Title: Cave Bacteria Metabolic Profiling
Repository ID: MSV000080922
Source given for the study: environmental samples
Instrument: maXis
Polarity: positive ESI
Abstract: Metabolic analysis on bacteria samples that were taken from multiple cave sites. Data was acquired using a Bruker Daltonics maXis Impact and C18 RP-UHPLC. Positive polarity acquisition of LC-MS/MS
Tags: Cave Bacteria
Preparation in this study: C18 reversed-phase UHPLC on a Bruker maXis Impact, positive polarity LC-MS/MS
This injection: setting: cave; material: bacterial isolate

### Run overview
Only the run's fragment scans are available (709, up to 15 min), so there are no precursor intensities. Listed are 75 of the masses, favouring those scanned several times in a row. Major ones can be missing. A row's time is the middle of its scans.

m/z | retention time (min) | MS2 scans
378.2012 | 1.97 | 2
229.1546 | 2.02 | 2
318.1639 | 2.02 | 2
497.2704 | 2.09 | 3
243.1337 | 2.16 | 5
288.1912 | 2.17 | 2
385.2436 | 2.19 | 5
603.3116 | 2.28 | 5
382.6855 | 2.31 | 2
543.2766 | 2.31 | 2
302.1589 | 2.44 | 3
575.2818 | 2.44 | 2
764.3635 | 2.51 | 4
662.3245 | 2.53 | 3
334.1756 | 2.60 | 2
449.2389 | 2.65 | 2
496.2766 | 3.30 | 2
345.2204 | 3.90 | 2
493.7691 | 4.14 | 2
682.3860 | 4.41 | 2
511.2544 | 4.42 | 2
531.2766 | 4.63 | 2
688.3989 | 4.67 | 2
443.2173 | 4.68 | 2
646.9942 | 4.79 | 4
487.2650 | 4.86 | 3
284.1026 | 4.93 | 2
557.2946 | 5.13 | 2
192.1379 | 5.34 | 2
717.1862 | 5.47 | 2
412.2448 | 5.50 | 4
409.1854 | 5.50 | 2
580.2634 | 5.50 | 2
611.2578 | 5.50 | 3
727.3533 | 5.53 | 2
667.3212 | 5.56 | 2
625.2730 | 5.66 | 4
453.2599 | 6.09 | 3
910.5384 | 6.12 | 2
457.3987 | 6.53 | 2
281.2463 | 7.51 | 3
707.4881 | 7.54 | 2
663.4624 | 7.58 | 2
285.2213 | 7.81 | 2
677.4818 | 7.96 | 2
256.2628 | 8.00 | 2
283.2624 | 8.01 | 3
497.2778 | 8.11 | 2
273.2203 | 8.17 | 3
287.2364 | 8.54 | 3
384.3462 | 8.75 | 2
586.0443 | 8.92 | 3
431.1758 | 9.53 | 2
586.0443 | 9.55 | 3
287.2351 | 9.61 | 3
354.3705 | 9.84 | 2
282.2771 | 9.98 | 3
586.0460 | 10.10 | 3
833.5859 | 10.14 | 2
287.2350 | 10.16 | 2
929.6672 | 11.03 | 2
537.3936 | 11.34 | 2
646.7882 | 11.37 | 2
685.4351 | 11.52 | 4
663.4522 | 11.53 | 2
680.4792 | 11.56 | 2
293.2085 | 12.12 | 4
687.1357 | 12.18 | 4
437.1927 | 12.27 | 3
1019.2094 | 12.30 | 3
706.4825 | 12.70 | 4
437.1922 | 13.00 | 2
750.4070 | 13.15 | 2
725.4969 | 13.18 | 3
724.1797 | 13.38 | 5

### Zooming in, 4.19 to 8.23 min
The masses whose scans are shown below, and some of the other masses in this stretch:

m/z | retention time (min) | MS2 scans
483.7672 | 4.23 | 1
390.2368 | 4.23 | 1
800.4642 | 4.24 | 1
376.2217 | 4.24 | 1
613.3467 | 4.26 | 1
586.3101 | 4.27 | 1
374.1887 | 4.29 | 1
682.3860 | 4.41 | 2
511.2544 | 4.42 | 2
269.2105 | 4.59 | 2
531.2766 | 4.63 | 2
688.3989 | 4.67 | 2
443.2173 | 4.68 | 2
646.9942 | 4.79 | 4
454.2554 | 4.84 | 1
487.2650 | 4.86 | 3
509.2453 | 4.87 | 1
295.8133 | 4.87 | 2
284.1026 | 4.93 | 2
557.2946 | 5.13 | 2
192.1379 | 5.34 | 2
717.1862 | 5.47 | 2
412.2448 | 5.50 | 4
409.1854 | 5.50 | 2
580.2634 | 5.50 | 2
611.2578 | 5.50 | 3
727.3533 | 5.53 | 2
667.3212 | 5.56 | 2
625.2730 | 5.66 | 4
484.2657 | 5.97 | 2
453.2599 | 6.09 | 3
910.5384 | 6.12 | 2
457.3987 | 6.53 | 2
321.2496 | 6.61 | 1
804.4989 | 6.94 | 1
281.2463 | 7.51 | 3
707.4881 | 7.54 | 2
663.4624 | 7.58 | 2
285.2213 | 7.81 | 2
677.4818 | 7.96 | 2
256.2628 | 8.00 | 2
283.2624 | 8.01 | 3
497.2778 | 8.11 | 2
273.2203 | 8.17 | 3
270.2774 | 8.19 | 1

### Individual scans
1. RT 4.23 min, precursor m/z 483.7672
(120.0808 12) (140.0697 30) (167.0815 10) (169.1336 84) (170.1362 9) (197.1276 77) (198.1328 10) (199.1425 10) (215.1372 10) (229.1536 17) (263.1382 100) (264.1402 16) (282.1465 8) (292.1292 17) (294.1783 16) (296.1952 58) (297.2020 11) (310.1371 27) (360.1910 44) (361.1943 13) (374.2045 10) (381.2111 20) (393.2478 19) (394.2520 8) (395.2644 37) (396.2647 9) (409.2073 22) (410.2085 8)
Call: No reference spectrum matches. No confident formula.

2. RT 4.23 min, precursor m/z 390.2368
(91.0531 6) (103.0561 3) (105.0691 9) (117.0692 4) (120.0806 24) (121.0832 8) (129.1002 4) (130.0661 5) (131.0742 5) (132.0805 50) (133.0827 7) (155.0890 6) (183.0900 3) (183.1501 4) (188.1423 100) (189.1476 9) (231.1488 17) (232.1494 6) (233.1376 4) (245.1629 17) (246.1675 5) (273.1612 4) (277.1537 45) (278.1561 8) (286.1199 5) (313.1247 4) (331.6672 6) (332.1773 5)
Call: Ion formula probably C21H32N3O4+.
Fragment ions: 91.0531 = C7H7+; 105.0691 = C8H9+; 117.0692 = C9H9+; 120.0806 = C8H10N+; 130.0661 = C9H8N+; 132.0805 = C9H10N+; 183.1501 = C10H19N2O+; 188.1423 = C13H18N+; 231.1488 = C14H19N2O+ loss of C7H13NO3; 273.1612 = C16H21N2O2+ loss of C5H11NO2; 277.1537 = C15H21N2O3+ loss of C6H11NO

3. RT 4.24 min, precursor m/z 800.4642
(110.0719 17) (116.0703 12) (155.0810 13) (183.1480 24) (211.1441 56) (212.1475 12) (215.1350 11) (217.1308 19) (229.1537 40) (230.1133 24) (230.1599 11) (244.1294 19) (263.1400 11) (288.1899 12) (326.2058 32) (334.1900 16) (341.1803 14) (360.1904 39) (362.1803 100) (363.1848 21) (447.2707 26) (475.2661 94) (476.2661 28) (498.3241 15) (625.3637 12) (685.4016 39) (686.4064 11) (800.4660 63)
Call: Ion formula probably C40H62N7O10+. This scan alone may not settle the call.
Fragment ions: 110.0719 = C5H8N3+; 116.0703 = C5H10NO2+; 155.0810 = C7H11N2O2+; 211.1441 = C11H19N2O2+; 217.1308 = C8H17N4O3+; 229.1537 = C11H21N2O3+; 263.1400 = C14H19N2O3+

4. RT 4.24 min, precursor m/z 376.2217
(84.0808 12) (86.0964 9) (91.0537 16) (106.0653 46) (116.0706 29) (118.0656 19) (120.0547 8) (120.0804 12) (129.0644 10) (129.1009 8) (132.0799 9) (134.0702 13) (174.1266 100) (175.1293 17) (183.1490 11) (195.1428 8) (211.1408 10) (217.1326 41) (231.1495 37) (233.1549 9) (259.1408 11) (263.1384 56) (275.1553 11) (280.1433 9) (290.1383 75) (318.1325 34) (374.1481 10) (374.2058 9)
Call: Ion formula probably C20H30N3O4+. Likely class: Carboxylic acids and derivatives. This scan alone may not settle the call.
Fragment ions: 84.0808 = C5H10N+; 86.0964 = C5H12N+; 91.0537 = C7H7+; 106.0653 = C7H8N+; 116.0706 = C5H10NO2+; 118.0656 = C8H8N+; 120.0547 = C6H6N3+; 120.0804 = C8H10N+; 129.0644 = C5H9N2O2+; 129.1009 = C6H13N2O+; 132.0799 = C9H10N+; 134.0702 = C7H8N3+; 174.1266 = C12H16N+; 183.1490 = C10H19N2O+ loss of C10H11NO3; 217.1326 = C13H17N2O+ loss of C7H13NO3; 231.1495 = C14H19N2O+ loss of C6H11NO3; 263.1384 = C14H19N2O3+ loss of C6H11NO; 275.1553 = C19H19N2+; 280.1433 = C17H18N3O+; 290.1383 = C16H20NO4+ loss of C4H10N2

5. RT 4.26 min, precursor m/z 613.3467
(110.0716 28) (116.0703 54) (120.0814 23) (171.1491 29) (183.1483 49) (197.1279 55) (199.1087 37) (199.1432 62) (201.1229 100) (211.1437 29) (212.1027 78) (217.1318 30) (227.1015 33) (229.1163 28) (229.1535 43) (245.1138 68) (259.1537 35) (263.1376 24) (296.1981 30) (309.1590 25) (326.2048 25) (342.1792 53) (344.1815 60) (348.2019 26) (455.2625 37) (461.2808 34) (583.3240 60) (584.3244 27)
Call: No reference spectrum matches. No confident formula. By mass alone: 116.0703 C5H10NO2+.

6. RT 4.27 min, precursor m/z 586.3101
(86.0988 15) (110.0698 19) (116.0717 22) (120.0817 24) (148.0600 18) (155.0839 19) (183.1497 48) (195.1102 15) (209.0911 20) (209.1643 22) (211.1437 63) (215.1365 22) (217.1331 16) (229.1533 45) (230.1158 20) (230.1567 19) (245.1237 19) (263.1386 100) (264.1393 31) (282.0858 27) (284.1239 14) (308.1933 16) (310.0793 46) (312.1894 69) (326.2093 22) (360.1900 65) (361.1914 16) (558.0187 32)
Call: C26H44N5O10+; most likely C26H43N5O10 as [M+H]+. No structure assigned. This scan alone may not settle the call.
Fragment ions: 110.0698 = C5H8N3+; 116.0717 = C5H10NO2+; 120.0817 = C8H10N+; 155.0839 = C12H11+; 183.1497 = C10H19N2O+; 209.0911 = C10H13N2O3+; 209.1643 = C12H21N2O+; 211.1437 = C11H19N2O2+; 217.1331 = C13H17N2O+; 229.1533 = C11H21N2O3+; 245.1237 = C9H17N4O4+; 263.1386 = C14H19N2O3+; 284.1239 = C12H18N3O5+; 308.1933 = C11H26N5O5+

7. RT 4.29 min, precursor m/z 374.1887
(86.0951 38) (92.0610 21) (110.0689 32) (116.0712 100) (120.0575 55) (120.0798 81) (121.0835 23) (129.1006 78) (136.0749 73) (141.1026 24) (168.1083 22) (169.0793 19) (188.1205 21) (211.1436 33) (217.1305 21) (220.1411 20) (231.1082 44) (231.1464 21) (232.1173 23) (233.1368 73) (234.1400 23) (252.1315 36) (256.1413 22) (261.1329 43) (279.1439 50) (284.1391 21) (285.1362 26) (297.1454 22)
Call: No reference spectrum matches. No confident formula. By mass alone: 116.0712 C5H10NO2+, 86.0951 C5H12N+. Commonly read as 86.0951 (leucine or isoleucine immonium), though other structures fit.

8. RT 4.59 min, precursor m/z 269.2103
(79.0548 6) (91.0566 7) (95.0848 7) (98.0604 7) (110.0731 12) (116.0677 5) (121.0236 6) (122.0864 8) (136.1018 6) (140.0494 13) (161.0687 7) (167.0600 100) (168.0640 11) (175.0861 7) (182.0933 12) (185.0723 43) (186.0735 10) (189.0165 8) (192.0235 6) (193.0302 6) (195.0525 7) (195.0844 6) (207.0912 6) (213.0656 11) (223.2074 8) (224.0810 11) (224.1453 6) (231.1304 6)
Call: Ion formula probably C16H29O3+. This scan alone may not settle the call. Some main peaks are unassigned, so the spectrum may be mixed.

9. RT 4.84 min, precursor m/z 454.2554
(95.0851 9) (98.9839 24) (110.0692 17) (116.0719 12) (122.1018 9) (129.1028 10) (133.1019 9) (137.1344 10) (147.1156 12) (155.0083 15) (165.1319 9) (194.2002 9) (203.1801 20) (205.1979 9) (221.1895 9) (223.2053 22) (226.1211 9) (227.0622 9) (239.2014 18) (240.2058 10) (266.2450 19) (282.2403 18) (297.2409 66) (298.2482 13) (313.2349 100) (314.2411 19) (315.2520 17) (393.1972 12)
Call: Probably PE 15:0, C20H40NO8P, as [M+H]+.
Fragment ions: 95.0851 = C7H11+; 98.9839 = H4O4P+; 116.0719 = C5H10NO2+; 133.1019 = C10H13+; 137.1344 = C10H17+; 147.1156 = C11H15+; 203.1801 = C15H23+; 221.1895 = C15H25O+; 223.2053 = C15H27O+; 239.2014 = C15H27O2+; 266.2450 = C17H32NO+ loss of C3H9O7P; 282.2403 = C17H32NO2+ loss of C3H9O6P; 297.2409 = C18H33O3+ loss of C2H8NO5P; 313.2349 = C18H33O4+ loss of C2H8NO4P; 315.2520 = C18H35O4+ loss of C2H6NO4P

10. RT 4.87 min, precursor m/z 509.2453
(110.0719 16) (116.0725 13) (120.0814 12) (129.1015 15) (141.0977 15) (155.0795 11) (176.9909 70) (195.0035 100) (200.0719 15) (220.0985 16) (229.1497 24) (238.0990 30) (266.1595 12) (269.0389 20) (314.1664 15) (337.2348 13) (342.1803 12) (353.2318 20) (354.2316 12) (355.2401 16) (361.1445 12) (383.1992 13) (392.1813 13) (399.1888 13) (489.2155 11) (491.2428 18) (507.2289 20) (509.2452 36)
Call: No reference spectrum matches. Candidate ion formulas, none certain: C23H38N2NaO9+ 0.11. By mass alone: 116.0725 C5H10NO2+.

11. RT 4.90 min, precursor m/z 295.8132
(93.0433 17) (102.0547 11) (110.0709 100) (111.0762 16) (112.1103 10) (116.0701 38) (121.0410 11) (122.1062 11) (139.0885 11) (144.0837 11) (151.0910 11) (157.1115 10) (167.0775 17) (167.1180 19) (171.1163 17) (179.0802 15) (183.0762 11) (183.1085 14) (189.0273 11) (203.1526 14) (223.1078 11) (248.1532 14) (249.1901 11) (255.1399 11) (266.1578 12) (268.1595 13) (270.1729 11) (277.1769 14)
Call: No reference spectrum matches. No confident formula.

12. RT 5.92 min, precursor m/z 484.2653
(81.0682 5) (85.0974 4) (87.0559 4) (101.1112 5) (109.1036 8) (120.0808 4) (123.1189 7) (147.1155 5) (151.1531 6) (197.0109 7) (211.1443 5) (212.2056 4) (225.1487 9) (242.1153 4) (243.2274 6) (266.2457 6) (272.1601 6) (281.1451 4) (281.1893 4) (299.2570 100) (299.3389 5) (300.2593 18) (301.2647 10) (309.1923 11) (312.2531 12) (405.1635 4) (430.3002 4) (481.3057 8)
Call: Tentatively the lipid LPS 15:0 (C21H42NO9P, [M+H]+).
Fragment ions: 81.0682 = C6H9+; 120.0808 = C8H10N+; 147.1155 = C11H15+; 211.1443 = C9H24O3P+; 225.1487 = C13H21O3+; 266.2457 = C17H32NO+; 272.1601 = C10H27NO5P+; 281.1893 = C13H30O4P+; 299.2570 = C18H35O3+ loss of C3H8NO6P; 312.2531 = C18H34NO3+ loss of C3H9O6P

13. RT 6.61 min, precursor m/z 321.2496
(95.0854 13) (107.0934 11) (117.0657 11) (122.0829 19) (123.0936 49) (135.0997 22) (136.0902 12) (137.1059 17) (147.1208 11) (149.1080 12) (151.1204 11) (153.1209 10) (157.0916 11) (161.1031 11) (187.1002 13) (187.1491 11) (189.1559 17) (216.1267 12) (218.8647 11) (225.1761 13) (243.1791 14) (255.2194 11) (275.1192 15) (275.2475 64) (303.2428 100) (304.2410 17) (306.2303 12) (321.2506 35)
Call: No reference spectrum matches. Candidate ion formulas, none certain: C14H33N4O4+ 0.73. If right, neutral C14H32N4O4, [M+H]+. If C14H33N4O4+: peaks explained: 303.2428 C14H31N4O3+, 275.2475 C13H31N4O2+, 255.2194 C13H27N4O+, 243.1791 C11H23N4O2+, 161.1031 C5H13N4O2+, 151.1204 C4H15N4O2+, 149.1080 C9H13N2+, 137.1059 C8H13N2+, 123.0936 C7H11N2+, 122.0829 C4H12NO3+, 117.0657 C4H9N2O2+, 95.0854 C7H11+.

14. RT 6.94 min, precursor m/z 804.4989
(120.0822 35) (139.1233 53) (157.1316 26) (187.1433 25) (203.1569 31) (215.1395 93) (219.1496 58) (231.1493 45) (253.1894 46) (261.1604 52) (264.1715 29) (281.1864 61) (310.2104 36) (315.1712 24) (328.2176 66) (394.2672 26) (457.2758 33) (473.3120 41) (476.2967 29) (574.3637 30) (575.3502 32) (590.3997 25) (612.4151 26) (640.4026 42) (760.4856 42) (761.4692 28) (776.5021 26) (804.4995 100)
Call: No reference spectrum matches. No confident formula. Losses from the precursor: CO to 776.5021.

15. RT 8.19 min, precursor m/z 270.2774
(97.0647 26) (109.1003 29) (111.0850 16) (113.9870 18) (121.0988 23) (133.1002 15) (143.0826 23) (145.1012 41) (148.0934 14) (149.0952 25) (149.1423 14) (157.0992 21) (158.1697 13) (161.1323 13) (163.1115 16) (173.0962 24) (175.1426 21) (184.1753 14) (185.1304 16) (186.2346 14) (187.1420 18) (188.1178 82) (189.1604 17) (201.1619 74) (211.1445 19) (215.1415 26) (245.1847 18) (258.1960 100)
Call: Ion formula probably C17H36NO+. This scan alone may not settle the call. Some main peaks are unassigned, so the spectrum may be mixed.

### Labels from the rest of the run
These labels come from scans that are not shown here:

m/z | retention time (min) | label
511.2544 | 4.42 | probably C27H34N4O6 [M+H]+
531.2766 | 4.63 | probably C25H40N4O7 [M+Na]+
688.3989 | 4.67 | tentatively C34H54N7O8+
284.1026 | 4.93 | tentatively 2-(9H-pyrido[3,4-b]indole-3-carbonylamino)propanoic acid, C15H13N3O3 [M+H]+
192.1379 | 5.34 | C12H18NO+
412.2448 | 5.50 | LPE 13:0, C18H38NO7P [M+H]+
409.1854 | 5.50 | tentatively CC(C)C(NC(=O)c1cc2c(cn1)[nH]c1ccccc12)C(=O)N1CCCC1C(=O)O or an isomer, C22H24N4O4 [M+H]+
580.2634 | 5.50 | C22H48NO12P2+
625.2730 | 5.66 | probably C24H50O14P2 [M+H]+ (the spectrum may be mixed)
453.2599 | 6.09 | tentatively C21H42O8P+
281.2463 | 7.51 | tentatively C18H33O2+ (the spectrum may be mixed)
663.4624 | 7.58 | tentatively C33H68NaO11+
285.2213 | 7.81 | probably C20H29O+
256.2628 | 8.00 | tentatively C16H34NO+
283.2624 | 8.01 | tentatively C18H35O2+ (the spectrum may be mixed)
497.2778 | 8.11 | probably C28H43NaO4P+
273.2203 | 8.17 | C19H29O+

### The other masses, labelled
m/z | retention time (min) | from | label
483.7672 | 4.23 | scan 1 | unassigned
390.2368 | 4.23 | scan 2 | tentatively C21H32N3O4+
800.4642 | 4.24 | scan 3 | tentatively C40H62N7O10+
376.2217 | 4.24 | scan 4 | tentatively C20H30N3O4+
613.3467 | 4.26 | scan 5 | unassigned
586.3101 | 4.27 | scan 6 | probably C26H43N5O10 [M+H]+
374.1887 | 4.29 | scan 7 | unassigned
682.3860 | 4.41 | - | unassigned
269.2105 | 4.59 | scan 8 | tentatively C16H29O3+ (the spectrum may be mixed)
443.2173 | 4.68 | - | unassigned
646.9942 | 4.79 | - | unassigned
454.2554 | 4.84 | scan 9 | likely PE 15:0, C20H40NO8P [M+H]+
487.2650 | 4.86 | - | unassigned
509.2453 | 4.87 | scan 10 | unassigned
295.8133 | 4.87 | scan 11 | unassigned
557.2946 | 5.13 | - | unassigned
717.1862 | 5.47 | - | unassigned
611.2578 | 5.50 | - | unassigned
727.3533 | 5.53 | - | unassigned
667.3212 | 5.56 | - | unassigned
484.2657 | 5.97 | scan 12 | tentatively LPS 15:0, C21H42NO9P [M+H]+
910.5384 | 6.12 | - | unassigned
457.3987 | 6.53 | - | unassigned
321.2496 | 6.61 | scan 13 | unassigned
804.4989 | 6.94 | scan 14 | unassigned
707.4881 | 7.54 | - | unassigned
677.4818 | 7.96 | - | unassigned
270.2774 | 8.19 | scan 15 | tentatively C17H36NO+ (the spectrum may be mixed)